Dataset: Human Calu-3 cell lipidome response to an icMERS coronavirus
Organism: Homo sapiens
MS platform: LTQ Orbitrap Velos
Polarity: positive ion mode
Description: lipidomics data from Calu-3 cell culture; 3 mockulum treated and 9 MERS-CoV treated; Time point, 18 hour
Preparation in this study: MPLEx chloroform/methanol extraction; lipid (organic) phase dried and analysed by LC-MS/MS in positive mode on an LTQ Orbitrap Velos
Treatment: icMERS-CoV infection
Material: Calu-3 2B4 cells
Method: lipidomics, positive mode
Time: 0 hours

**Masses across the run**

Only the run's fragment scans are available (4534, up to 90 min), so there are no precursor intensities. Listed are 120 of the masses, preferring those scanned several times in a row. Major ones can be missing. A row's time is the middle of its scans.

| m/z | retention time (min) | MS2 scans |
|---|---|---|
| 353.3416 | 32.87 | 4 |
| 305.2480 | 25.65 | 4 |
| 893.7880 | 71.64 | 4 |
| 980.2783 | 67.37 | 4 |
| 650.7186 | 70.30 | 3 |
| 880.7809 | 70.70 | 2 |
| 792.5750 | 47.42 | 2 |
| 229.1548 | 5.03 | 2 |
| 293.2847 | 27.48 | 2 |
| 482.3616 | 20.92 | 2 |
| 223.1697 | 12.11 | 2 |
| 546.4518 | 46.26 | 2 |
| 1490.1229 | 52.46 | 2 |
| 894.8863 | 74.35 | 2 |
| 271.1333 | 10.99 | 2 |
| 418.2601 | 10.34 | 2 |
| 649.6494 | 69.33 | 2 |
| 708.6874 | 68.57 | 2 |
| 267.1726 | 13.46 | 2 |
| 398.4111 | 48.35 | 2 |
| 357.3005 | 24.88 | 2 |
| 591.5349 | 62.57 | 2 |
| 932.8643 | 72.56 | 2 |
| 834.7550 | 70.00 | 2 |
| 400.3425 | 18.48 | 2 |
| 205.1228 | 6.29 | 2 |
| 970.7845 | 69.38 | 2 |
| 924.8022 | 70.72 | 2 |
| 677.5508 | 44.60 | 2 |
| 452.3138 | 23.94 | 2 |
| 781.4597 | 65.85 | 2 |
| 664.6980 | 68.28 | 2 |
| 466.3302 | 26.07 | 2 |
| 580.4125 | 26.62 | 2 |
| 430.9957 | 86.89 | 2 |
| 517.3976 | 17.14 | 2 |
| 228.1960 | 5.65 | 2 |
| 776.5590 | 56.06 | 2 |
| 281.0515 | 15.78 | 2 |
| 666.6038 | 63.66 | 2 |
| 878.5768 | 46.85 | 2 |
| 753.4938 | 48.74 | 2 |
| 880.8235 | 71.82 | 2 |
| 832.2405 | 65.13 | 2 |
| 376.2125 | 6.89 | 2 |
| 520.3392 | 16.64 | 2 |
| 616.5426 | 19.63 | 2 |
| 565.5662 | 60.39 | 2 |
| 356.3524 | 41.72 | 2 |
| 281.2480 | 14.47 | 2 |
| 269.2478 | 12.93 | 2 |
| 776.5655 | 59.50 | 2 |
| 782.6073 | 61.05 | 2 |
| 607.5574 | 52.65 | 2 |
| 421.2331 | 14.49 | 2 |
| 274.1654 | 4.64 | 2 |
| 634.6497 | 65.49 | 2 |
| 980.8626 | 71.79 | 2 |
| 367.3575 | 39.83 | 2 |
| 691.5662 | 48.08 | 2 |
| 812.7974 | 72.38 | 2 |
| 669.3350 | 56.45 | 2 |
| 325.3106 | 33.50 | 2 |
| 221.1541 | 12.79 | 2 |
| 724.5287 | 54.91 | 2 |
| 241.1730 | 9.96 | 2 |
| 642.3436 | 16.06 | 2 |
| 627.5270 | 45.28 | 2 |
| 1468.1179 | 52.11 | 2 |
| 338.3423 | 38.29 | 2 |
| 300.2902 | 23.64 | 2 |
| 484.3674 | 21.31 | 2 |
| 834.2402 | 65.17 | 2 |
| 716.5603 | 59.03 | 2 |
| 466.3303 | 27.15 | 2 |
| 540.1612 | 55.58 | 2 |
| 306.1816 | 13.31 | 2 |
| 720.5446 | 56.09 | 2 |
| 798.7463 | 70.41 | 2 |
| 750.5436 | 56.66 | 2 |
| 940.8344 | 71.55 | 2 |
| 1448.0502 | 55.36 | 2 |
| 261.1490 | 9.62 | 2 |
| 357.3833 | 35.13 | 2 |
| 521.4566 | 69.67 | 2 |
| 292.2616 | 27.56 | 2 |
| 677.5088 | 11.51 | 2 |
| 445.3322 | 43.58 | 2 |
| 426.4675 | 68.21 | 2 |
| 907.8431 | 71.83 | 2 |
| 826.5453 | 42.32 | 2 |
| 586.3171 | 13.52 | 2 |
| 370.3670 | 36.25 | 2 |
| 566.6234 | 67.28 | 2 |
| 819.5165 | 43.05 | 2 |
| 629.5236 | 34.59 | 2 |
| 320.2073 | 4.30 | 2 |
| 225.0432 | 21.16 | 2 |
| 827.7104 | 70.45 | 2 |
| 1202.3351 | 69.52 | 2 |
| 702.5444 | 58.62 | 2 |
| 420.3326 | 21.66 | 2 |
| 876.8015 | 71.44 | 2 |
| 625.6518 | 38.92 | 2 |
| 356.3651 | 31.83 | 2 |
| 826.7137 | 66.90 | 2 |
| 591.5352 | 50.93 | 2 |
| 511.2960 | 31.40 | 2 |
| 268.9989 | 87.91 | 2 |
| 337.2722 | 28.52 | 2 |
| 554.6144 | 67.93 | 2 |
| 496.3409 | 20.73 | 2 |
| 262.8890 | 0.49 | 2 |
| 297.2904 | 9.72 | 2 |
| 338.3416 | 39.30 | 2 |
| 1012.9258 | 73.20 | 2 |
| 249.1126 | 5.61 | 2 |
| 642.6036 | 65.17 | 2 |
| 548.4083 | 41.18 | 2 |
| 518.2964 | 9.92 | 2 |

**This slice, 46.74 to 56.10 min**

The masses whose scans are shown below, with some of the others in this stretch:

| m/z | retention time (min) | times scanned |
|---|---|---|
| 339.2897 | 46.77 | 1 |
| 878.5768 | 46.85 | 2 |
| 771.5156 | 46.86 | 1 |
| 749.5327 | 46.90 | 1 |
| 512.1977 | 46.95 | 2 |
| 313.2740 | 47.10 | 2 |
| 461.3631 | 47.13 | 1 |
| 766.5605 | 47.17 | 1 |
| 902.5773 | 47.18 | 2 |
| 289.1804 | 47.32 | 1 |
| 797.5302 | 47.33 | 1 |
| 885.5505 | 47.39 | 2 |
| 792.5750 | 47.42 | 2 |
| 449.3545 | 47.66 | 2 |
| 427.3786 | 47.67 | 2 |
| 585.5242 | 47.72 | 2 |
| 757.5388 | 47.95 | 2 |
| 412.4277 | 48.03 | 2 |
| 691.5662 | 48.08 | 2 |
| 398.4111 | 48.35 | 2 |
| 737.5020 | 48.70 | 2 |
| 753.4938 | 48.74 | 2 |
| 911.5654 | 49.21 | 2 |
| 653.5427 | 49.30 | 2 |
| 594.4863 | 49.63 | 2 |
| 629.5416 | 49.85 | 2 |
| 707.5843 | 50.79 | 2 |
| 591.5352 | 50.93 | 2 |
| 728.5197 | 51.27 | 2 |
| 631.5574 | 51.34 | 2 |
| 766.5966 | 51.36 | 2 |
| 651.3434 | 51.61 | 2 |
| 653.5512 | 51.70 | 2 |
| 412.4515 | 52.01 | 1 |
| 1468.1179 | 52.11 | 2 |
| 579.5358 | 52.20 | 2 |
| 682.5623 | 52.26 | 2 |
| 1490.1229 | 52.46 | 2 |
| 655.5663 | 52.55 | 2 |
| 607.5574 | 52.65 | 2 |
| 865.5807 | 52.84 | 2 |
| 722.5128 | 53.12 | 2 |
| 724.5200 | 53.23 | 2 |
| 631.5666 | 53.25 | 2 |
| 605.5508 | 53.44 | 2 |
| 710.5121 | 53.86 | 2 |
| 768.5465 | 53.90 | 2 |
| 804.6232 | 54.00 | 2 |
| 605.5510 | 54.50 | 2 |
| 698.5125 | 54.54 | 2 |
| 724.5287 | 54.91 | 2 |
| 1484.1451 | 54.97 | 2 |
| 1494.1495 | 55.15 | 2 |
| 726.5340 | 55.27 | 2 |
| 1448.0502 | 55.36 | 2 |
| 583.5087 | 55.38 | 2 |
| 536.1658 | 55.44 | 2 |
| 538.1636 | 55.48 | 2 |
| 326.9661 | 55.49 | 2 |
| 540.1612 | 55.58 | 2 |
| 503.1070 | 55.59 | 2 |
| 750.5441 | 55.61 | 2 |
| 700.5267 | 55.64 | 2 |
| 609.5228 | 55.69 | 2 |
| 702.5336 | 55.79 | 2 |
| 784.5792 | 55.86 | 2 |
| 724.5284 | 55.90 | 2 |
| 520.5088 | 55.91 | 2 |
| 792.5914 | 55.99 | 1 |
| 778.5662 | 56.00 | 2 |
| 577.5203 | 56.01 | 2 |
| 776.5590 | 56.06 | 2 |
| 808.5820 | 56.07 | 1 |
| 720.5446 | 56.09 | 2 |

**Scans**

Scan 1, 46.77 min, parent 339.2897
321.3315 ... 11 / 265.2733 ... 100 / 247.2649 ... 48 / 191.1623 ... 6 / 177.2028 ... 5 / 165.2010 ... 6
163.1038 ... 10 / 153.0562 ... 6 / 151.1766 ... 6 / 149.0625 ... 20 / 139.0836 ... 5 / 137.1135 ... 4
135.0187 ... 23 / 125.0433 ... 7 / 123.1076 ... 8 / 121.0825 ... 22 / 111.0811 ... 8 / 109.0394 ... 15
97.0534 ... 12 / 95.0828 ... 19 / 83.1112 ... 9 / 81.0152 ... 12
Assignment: Ion formula C21H39O3+; adduct and structure open. A better scan would help confirm this.

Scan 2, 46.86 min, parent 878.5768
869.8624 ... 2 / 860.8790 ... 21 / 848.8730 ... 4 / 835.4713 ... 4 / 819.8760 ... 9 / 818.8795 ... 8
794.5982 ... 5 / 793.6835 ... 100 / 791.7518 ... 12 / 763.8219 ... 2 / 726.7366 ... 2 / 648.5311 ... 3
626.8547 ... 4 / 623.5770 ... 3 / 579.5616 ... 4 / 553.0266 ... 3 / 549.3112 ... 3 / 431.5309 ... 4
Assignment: Best ion formula, uncertain: C45H85NO13P+. Another ion of the same compound would help confirm this. Much of the strong signal is not assigned to this ion.

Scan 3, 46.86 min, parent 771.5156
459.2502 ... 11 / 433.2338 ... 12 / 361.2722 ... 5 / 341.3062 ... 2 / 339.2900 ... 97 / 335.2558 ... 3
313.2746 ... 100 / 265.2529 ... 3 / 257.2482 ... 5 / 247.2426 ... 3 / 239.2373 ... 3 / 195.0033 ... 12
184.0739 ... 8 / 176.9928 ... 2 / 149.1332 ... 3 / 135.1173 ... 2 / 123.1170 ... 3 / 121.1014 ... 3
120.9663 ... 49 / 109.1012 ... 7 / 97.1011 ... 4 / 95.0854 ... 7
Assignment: Best ion formula, uncertain: C40H77NaO10P+.
Peak formulas, by exact mass: 95.0854 C7H11+ | 97.1011 C7H13+ | 109.1012 C8H13+ | 195.0033 C3H9NaO6P+ | 257.2482 C16H33O2+ | 313.2746 C19H37O3+ | 339.2900 C21H39O3+ | 361.2722 C21H38NaO3+ | 433.2338 C19H39NaO7P+

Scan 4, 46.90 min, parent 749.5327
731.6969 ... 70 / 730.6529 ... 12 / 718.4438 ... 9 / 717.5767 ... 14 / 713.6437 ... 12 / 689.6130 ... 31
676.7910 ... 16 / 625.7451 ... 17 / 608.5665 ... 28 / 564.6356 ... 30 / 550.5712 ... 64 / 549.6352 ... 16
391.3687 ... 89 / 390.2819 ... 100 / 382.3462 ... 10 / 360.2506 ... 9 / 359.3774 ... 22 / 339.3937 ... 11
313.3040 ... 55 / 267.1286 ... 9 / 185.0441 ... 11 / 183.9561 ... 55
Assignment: Best ion formula, uncertain: C40H78O10P+. Another ion of the same compound would help confirm this.

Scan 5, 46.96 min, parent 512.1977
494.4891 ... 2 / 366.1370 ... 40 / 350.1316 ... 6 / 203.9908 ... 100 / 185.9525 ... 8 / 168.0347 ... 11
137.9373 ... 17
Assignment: [M+H-H2O]+ of C20H35NO15; a weak lead is globo-H, CC(=O)NC1C(O)OC(CO)C(O)C1OC1OC(CO)C(O)C(O)C1OC1OC(C)C(O)C(O)C1O or something close to it. Class: Organooxygen compounds. A better scan would help confirm this.
Ranked candidates for C20H35NO15 [M+H-H2O]+: 28% globo-H, CC(=O)NC1C(O)OC(CO)C(O)C1OC1OC(CO)C(O)C(O)C1OC1OC(C)C(O)C(O)C1O | 7% Glycan Le-X Trisaccharide, CC(=O)NC1C(O)OC(CO)C(OC2OC(CO)C(O)C(O)C2O)C1OC1OC(C)C(O)C(O)C1O | 5% Glycan Le-A Trisaccharide, CC(=O)NC1C(O)OC(CO)C(OC2OC(C)C(O)C(O)C2O)C1OC1OC(CO)C(O)C(O)C1O | 60% something else
Peak formulas, by exact mass: 203.9908 C6H4O8+•

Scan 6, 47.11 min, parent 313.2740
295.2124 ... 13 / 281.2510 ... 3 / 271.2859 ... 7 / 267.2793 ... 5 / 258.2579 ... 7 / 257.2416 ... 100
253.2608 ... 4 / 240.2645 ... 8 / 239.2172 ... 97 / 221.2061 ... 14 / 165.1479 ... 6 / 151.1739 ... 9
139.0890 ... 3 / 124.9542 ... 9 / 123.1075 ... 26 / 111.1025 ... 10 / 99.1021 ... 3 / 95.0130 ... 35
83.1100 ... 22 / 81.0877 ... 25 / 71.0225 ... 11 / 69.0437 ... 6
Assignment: Ion formula C19H37O3+; adduct and structure open. A better scan would help confirm this.

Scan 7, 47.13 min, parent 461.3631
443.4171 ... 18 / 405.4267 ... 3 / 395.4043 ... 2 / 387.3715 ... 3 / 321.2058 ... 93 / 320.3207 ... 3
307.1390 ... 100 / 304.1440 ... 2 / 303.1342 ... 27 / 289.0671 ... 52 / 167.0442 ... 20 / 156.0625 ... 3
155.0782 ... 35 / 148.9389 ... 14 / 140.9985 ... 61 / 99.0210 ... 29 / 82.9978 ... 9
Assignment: Best ion formula, uncertain: C29H49O4+. A better scan would help confirm this. Much of the strong signal is not assigned to this ion.

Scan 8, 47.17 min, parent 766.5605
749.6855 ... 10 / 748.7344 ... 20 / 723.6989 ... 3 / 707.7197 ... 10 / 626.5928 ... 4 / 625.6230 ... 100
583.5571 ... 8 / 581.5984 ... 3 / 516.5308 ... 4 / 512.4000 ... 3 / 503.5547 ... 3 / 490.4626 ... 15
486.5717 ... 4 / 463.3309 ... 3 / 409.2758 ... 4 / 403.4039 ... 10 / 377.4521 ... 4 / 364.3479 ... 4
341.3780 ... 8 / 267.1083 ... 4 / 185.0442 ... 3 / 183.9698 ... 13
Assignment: Best ion formula, uncertain: C40H81NO10P+. Much of the strong signal is not assigned to this ion.

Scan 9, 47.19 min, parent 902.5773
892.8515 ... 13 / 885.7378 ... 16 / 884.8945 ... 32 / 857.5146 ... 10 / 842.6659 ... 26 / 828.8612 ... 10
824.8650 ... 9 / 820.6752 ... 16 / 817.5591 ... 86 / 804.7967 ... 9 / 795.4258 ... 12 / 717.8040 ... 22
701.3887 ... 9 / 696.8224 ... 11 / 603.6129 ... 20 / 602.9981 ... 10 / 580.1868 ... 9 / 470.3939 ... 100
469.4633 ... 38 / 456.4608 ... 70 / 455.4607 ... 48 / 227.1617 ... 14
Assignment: Best ion formula, uncertain: C47H85NO13P+.
Peak formulas, by exact mass: 455.4607 C33H59+ | 469.4633 C30H61O3+ | 817.5591 C44H82O11P+ loss of C3H3NO2

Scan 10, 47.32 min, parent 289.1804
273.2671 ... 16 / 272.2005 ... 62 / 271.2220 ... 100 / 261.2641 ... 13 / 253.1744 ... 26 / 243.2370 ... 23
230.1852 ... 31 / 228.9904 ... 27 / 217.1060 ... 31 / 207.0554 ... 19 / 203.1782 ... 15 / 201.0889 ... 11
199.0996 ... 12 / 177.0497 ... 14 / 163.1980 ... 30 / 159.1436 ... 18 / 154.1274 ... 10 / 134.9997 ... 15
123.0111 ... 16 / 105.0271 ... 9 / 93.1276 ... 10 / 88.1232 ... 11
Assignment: Best ion formula, uncertain: C18H25O3+. A better scan would help confirm this. Much of the strong signal is not assigned to this ion.

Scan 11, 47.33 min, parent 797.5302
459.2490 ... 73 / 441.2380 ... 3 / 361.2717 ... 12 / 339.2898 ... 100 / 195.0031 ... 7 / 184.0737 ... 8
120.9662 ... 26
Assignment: Best ion formula, uncertain: C42H79NaO10P+.
Peak formulas, by exact mass: 195.0031 C3H9NaO6P+ | 339.2898 C21H39O3+ | 361.2717 C21H38NaO3+ | 459.2490 C21H41NaO7P+

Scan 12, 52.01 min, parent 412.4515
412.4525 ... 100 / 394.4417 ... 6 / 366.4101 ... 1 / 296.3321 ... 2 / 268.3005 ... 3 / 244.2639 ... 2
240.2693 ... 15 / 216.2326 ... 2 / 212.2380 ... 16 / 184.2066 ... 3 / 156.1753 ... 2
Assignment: Likely formula C27H57NO ([M+H]+, ion C27H58NO+). Class: Organonitrogen compounds.
Peak formulas, by exact mass: 156.1753 C10H22N+ | 184.2066 C12H26N+ | 212.2380 C14H30N+ | 216.2326 C13H30NO+ | 240.2693 C16H34N+ | 244.2639 C15H34NO+ | 268.3005 C18H38N+ | 296.3321 C20H42N+ | 366.4101 C25H52N+ loss of C2H6O | 394.4417 C27H56N+ loss of H2O | 412.4525 C27H58NO+ precursor

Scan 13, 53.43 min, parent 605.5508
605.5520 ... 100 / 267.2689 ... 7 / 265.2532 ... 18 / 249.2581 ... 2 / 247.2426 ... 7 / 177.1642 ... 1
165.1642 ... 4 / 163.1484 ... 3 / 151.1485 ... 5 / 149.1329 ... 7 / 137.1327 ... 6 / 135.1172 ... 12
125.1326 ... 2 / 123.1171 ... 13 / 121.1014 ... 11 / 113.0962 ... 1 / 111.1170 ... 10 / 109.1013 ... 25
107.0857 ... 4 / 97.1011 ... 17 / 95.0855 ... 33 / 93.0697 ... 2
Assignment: Likely formula C39H74O5 ([M+H-H2O]+, ion C39H73O4+). Class: Glycerolipids.
Peak formulas, by exact mass: 93.0697 C7H9+ | 95.0855 C7H11+ | 97.1011 C7H13+ | 107.0857 C8H11+ | 109.1013 C8H13+ | 111.1170 C8H15+ | 113.0962 C7H13O+ | 121.1014 C9H13+ | 123.1171 C9H15+ | 125.1326 C9H17+ | 135.1172 C10H15+ | 137.1327 C10H17+ | 149.1329 C11H17+ | 151.1485 C11H19+ | 163.1484 C12H19+ | 165.1642 C12H21+ | 247.2426 C18H31+ | 249.2581 C18H33+ | 265.2532 C18H33O+ | 267.2689 C18H35O+ | 605.5520 C39H73O4+ precursor

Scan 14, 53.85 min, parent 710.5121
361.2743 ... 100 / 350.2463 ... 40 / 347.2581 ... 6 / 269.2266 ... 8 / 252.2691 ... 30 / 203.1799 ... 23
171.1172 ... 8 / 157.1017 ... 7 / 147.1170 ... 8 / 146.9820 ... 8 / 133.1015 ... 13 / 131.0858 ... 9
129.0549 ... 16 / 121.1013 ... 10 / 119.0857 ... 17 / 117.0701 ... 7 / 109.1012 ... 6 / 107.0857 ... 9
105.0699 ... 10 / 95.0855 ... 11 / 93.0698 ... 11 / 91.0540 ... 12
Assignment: Ion formula C40H73NO7P+; adduct and structure open. Class: Glycerophospholipids.
Peak formulas, by exact mass: 91.0540 C7H7+ | 93.0698 C7H9+ | 95.0855 C7H11+ | 105.0699 C8H9+ | 107.0857 C8H11+ | 109.1012 C8H13+ | 117.0701 C9H9+ | 119.0857 C9H11+ | 121.1013 C9H13+ | 129.0549 C6H9O3+ | 131.0858 C10H11+ | 133.1015 C10H13+ | 147.1170 C11H15+ | 157.1017 C12H13+ | 171.1172 C13H15+ | 203.1799 C15H23+ | 252.2691 C17H34N+ | 269.2266 C20H29+ | 347.2581 C22H35O3+ | 350.2463 C17H37NO4P+ | 361.2743 C23H37O3+

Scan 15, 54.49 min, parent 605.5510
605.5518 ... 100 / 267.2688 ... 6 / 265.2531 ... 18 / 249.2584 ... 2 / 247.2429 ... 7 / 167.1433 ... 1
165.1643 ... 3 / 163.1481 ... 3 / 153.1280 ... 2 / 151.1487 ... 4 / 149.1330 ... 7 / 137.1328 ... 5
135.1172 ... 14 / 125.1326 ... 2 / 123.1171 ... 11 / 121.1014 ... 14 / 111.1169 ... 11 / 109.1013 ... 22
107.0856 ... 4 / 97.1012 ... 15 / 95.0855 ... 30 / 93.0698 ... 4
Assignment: Ion formula C39H73O4+; adduct and structure open. Class: Glycerolipids.
Peak formulas, by exact mass: 93.0698 C7H9+ | 95.0855 C7H11+ | 97.1012 C7H13+ | 107.0856 C8H11+ | 109.1013 C8H13+ | 111.1169 C8H15+ | 121.1014 C9H13+ | 123.1171 C9H15+ | 125.1326 C9H17+ | 135.1172 C10H15+ | 137.1328 C10H17+ | 149.1330 C11H17+ | 151.1487 C11H19+ | 153.1280 C10H17O+ | 163.1481 C12H19+ | 165.1643 C12H21+ | 167.1433 C11H19O+ | 247.2429 C18H31+ | 249.2584 C18H33+ | 265.2531 C18H33O+ | 267.2688 C18H35O+ | 605.5518 C39H73O4+ precursor

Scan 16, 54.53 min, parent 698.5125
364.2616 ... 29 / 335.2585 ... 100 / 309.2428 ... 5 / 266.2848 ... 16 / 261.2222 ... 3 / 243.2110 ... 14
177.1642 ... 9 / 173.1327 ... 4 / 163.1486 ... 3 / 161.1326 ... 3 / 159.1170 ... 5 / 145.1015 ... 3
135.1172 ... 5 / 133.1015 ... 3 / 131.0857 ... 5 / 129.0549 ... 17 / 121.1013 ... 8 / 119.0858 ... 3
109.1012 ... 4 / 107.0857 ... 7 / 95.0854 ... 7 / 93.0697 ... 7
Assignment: Ion formula C39H73NO7P+; adduct and structure open. Class: Glycerophospholipids.
Peak formulas, by exact mass: 93.0697 C7H9+ | 95.0854 C7H11+ | 107.0857 C8H11+ | 109.1012 C8H13+ | 121.1013 C9H13+ | 129.0549 C6H9O3+ | 131.0857 C10H11+ | 135.1172 C10H15+ | 159.1170 C12H15+ | 177.1642 C13H21+ | 243.2110 C18H27+ | 266.2848 C18H36N+ | 309.2428 C19H33O3+ | 335.2585 C21H35O3+ | 364.2616 C18H39NO4P+

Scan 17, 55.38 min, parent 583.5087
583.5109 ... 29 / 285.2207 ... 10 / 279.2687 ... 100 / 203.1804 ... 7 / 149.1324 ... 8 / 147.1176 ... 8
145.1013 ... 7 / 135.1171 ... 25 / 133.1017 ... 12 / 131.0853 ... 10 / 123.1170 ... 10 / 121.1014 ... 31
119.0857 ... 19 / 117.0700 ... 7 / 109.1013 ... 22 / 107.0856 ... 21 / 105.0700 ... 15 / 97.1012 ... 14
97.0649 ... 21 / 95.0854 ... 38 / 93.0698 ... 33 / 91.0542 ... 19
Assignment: Best ion formula, uncertain: C39H67O3+.
Peak formulas, by exact mass: 91.0542 C7H7+ | 93.0698 C7H9+ | 95.0854 C7H11+ | 97.0649 C6H9O+ | 97.1012 C7H13+ | 105.0700 C8H9+ | 107.0856 C8H11+ | 109.1013 C8H13+ | 117.0700 C9H9+ | 119.0857 C9H11+ | 121.1014 C9H13+ | 123.1170 C9H15+ | 131.0853 C10H11+ | 133.1017 C10H13+ | 135.1171 C10H15+ | 145.1013 C11H13+ | 147.1176 C11H15+ | 149.1324 C11H17+ | 203.1804 C15H23+ | 279.2687 C19H35O+ | 285.2207 C20H29O+ | 583.5109 C39H67O3+ precursor

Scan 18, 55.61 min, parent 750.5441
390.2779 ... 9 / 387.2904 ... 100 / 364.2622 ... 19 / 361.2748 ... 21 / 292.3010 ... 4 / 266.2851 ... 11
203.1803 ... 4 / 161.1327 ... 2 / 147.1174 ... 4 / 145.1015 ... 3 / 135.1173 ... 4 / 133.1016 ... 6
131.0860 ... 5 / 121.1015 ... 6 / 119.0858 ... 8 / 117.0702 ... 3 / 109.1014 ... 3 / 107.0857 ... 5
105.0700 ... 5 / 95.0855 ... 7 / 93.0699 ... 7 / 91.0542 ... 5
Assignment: Ion formula C43H77NO7P+; adduct and structure open. Class: Glycerophospholipids.
Peak formulas, by exact mass: 91.0542 C7H7+ | 93.0699 C7H9+ | 95.0855 C7H11+ | 105.0700 C8H9+ | 107.0857 C8H11+ | 119.0858 C9H11+ | 121.1015 C9H13+ | 131.0860 C10H11+ | 133.1016 C10H13+ | 203.1803 C15H23+ | 266.2851 C18H36N+ | 292.3010 C20H38N+ | 361.2748 C23H37O3+ | 364.2622 C18H39NO4P+ | 387.2904 C25H39O3+ | 390.2779 C20H41NO4P+

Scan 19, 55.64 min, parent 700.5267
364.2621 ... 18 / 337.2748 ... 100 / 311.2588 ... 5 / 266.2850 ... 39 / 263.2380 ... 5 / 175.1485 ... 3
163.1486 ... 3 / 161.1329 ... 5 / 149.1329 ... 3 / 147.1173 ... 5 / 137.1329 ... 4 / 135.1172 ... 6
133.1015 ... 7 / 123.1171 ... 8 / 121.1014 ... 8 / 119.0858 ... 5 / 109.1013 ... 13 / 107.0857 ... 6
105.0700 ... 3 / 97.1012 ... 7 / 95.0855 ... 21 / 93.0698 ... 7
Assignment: C39H74NO7P, seen as [M+H]+: PE O-34:3.
Peak formulas, by exact mass: 93.0698 C7H9+ | 95.0855 C7H11+ | 97.1012 C7H13+ | 105.0700 C8H9+ | 107.0857 C8H11+ | 109.1013 C8H13+ | 119.0858 C9H11+ | 121.1014 C9H13+ | 123.1171 C9H15+ | 133.1015 C10H13+ | 135.1172 C10H15+ | 137.1329 C10H17+ | 147.1173 C11H15+ | 149.1329 C11H17+ | 161.1329 C12H17+ | 163.1486 C12H19+ | 175.1485 C13H19+ | 263.2380 C18H31O+ | 266.2850 C18H36N+ | 337.2748 C21H37O3+ | 364.2621 C18H39NO4P+

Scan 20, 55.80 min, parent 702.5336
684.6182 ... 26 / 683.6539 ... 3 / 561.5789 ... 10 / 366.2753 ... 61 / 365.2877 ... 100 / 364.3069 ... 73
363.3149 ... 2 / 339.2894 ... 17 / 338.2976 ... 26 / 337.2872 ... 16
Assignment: Best ion formula, uncertain: C39H75NO7P+. The selected precursor is its M+2 isotope peak.

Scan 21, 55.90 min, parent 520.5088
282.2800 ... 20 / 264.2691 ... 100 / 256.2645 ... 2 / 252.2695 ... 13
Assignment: ceramide; Cer 18:1;O2/16:0; C34H67NO3; [M+H-H2O]+.
Peak formulas, by exact mass: 252.2695 C17H34N+ | 264.2691 C18H34N+ | 282.2800 C18H36NO+

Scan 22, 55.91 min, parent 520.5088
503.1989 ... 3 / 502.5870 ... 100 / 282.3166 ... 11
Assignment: Likely inorganic or metal-containing ion.

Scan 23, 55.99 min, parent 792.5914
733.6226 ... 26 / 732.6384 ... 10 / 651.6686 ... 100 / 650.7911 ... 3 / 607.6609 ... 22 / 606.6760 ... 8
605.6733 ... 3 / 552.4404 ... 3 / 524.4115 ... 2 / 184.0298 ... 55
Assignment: Best ion formula, uncertain: C46H83NO7P+. A better scan would help confirm this. Much of the strong signal is not assigned to this ion.

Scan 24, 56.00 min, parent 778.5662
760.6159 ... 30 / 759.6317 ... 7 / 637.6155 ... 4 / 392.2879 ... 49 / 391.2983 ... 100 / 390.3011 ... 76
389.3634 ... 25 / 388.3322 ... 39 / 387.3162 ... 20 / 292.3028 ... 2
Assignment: Best ion formula, uncertain: C45H79NO7P+. The selected precursor is its M+2 isotope peak.

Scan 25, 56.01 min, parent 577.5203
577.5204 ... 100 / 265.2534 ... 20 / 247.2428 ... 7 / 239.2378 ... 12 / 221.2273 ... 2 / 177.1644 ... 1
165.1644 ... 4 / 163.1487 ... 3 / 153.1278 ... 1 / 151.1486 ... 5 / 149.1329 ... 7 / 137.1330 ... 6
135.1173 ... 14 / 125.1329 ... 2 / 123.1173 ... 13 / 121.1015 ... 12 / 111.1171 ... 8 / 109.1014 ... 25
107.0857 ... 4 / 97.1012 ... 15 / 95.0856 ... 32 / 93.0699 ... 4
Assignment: Ion formula C37H69O4+; adduct and structure open. Class: Glycerolipids.
Peak formulas, by exact mass: 93.0699 C7H9+ | 95.0856 C7H11+ | 97.1012 C7H13+ | 107.0857 C8H11+ | 109.1014 C8H13+ | 111.1171 C8H15+ | 121.1015 C9H13+ | 123.1173 C9H15+ | 125.1329 C9H17+ | 135.1173 C10H15+ | 137.1330 C10H17+ | 149.1329 C11H17+ | 151.1486 C11H19+ | 153.1278 C10H17O+ | 163.1487 C12H19+ | 165.1644 C12H21+ | 177.1644 C13H21+ | 221.2273 C16H29+ | 239.2378 C16H31O+ | 247.2428 C18H31+ | 265.2534 C18H33O+ | 577.5204 C37H69O4+ precursor

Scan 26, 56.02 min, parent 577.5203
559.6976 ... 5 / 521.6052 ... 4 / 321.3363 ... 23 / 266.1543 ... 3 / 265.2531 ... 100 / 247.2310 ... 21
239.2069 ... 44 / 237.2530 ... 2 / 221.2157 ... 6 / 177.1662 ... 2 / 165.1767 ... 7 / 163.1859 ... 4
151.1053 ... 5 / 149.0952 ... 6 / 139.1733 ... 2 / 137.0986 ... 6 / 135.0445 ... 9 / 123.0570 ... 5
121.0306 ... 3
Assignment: Best ion formula, uncertain: C37H69O4+.
Peak formulas, by exact mass: 135.0445 C8H7O2+ | 265.2531 C18H33O+

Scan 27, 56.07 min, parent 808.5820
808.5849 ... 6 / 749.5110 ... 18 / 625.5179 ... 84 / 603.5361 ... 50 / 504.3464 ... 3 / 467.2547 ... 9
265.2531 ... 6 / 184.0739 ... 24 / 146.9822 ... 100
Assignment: Tentatively the lipid PC 36:2 (C44H84NO8P, [M+Na]+). A better scan would help confirm this.
Peak formulas, by exact mass: 146.9822 C2H5NaO4P+ | 265.2531 C18H33O+ | 467.2547 C23H41NaO6P+ | 603.5361 C39H71O4+ | 749.5110 C41H75NaO8P+ loss of C3H9N | 808.5849 C44H84NNaO8P+ precursor

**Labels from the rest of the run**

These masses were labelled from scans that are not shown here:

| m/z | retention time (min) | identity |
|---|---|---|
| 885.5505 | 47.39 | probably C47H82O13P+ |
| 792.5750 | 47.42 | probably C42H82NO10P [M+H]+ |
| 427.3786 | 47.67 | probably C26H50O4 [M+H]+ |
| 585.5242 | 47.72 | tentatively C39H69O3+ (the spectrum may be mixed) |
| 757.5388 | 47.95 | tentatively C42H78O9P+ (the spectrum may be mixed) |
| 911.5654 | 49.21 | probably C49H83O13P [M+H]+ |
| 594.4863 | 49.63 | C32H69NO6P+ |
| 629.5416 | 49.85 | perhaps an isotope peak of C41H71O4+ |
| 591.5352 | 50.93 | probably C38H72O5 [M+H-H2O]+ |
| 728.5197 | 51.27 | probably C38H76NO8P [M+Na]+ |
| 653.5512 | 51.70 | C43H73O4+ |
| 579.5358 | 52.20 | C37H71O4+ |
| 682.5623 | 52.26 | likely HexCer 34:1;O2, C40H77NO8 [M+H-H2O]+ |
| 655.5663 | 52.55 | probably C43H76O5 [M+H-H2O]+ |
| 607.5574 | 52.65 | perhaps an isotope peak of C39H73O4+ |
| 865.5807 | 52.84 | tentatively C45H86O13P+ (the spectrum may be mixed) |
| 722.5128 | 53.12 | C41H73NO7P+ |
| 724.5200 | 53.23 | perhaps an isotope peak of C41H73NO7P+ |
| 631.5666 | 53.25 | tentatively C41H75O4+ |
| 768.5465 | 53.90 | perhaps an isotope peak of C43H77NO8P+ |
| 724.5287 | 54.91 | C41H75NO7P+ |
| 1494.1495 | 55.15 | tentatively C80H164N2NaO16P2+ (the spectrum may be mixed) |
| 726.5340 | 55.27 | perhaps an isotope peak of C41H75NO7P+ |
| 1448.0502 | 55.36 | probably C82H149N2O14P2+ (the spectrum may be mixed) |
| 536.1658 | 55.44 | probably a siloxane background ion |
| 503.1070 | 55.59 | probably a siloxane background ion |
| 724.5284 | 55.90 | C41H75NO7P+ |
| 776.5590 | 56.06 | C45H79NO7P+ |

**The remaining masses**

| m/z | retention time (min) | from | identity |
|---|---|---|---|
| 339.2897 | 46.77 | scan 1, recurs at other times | probably C21H39O3+ (perhaps background, or a peak's tail) |
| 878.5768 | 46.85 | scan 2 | tentatively C45H85NO13P+ (the spectrum may be mixed) |
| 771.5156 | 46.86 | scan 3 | tentatively C40H77NaO10P+ |
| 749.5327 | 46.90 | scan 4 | tentatively C40H78O10P+ |
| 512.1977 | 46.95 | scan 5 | tentatively globo-H or an isomer, C20H35NO15 [M+H-H2O]+ |
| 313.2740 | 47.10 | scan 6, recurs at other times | probably C19H37O3+ (perhaps background, or a peak's tail) |
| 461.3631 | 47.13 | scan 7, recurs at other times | tentatively C29H49O4+ (the spectrum may be mixed) (perhaps background, or a peak's tail) |
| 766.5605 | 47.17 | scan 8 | tentatively C40H81NO10P+ (the spectrum may be mixed) |
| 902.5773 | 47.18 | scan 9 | tentatively C47H85NO13P+ |
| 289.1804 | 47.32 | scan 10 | tentatively C18H25O3+ (the spectrum may be mixed) |
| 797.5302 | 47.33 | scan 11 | tentatively C42H79NaO10P+ |
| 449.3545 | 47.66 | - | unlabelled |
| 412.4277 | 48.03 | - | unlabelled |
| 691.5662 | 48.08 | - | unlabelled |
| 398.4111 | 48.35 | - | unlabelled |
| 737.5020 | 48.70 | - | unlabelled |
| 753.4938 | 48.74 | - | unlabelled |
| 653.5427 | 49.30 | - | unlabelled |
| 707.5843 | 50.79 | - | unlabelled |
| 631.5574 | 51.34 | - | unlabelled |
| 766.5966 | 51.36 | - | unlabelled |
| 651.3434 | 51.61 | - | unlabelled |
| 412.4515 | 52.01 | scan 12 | probably C27H57NO [M+H]+ |
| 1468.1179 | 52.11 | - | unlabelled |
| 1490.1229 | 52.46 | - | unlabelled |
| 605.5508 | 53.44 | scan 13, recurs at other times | probably C39H74O5 [M+H-H2O]+ (perhaps background, or a peak's tail) |
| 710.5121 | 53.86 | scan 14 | C40H73NO7P+ |
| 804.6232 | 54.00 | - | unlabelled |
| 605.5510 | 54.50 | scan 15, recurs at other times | C39H73O4+ (perhaps background, or a peak's tail) |
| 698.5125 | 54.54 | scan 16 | C39H73NO7P+ |
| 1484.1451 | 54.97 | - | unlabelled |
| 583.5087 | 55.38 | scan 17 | tentatively C39H67O3+ |
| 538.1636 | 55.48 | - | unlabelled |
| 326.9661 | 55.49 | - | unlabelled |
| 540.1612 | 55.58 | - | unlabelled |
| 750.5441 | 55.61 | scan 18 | C43H77NO7P+ |
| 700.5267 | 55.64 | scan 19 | putatively PE O-34:3, C39H74NO7P [M+H]+ |
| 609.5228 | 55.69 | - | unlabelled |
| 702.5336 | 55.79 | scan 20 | perhaps an isotope peak of C39H75NO7P+ |
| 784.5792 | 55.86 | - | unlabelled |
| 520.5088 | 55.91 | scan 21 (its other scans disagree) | Cer 18:1;O2/16:0, C34H67NO3 [M+H-H2O]+ |
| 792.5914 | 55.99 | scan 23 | tentatively C46H83NO7P+ (the spectrum may be mixed) |
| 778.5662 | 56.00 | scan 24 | perhaps an isotope peak of C45H79NO7P+ |
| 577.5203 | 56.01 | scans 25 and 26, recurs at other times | C37H69O4+ (perhaps background, or a peak's tail) |
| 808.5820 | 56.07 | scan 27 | tentatively PC 36:2, C44H84NO8P [M+Na]+ |
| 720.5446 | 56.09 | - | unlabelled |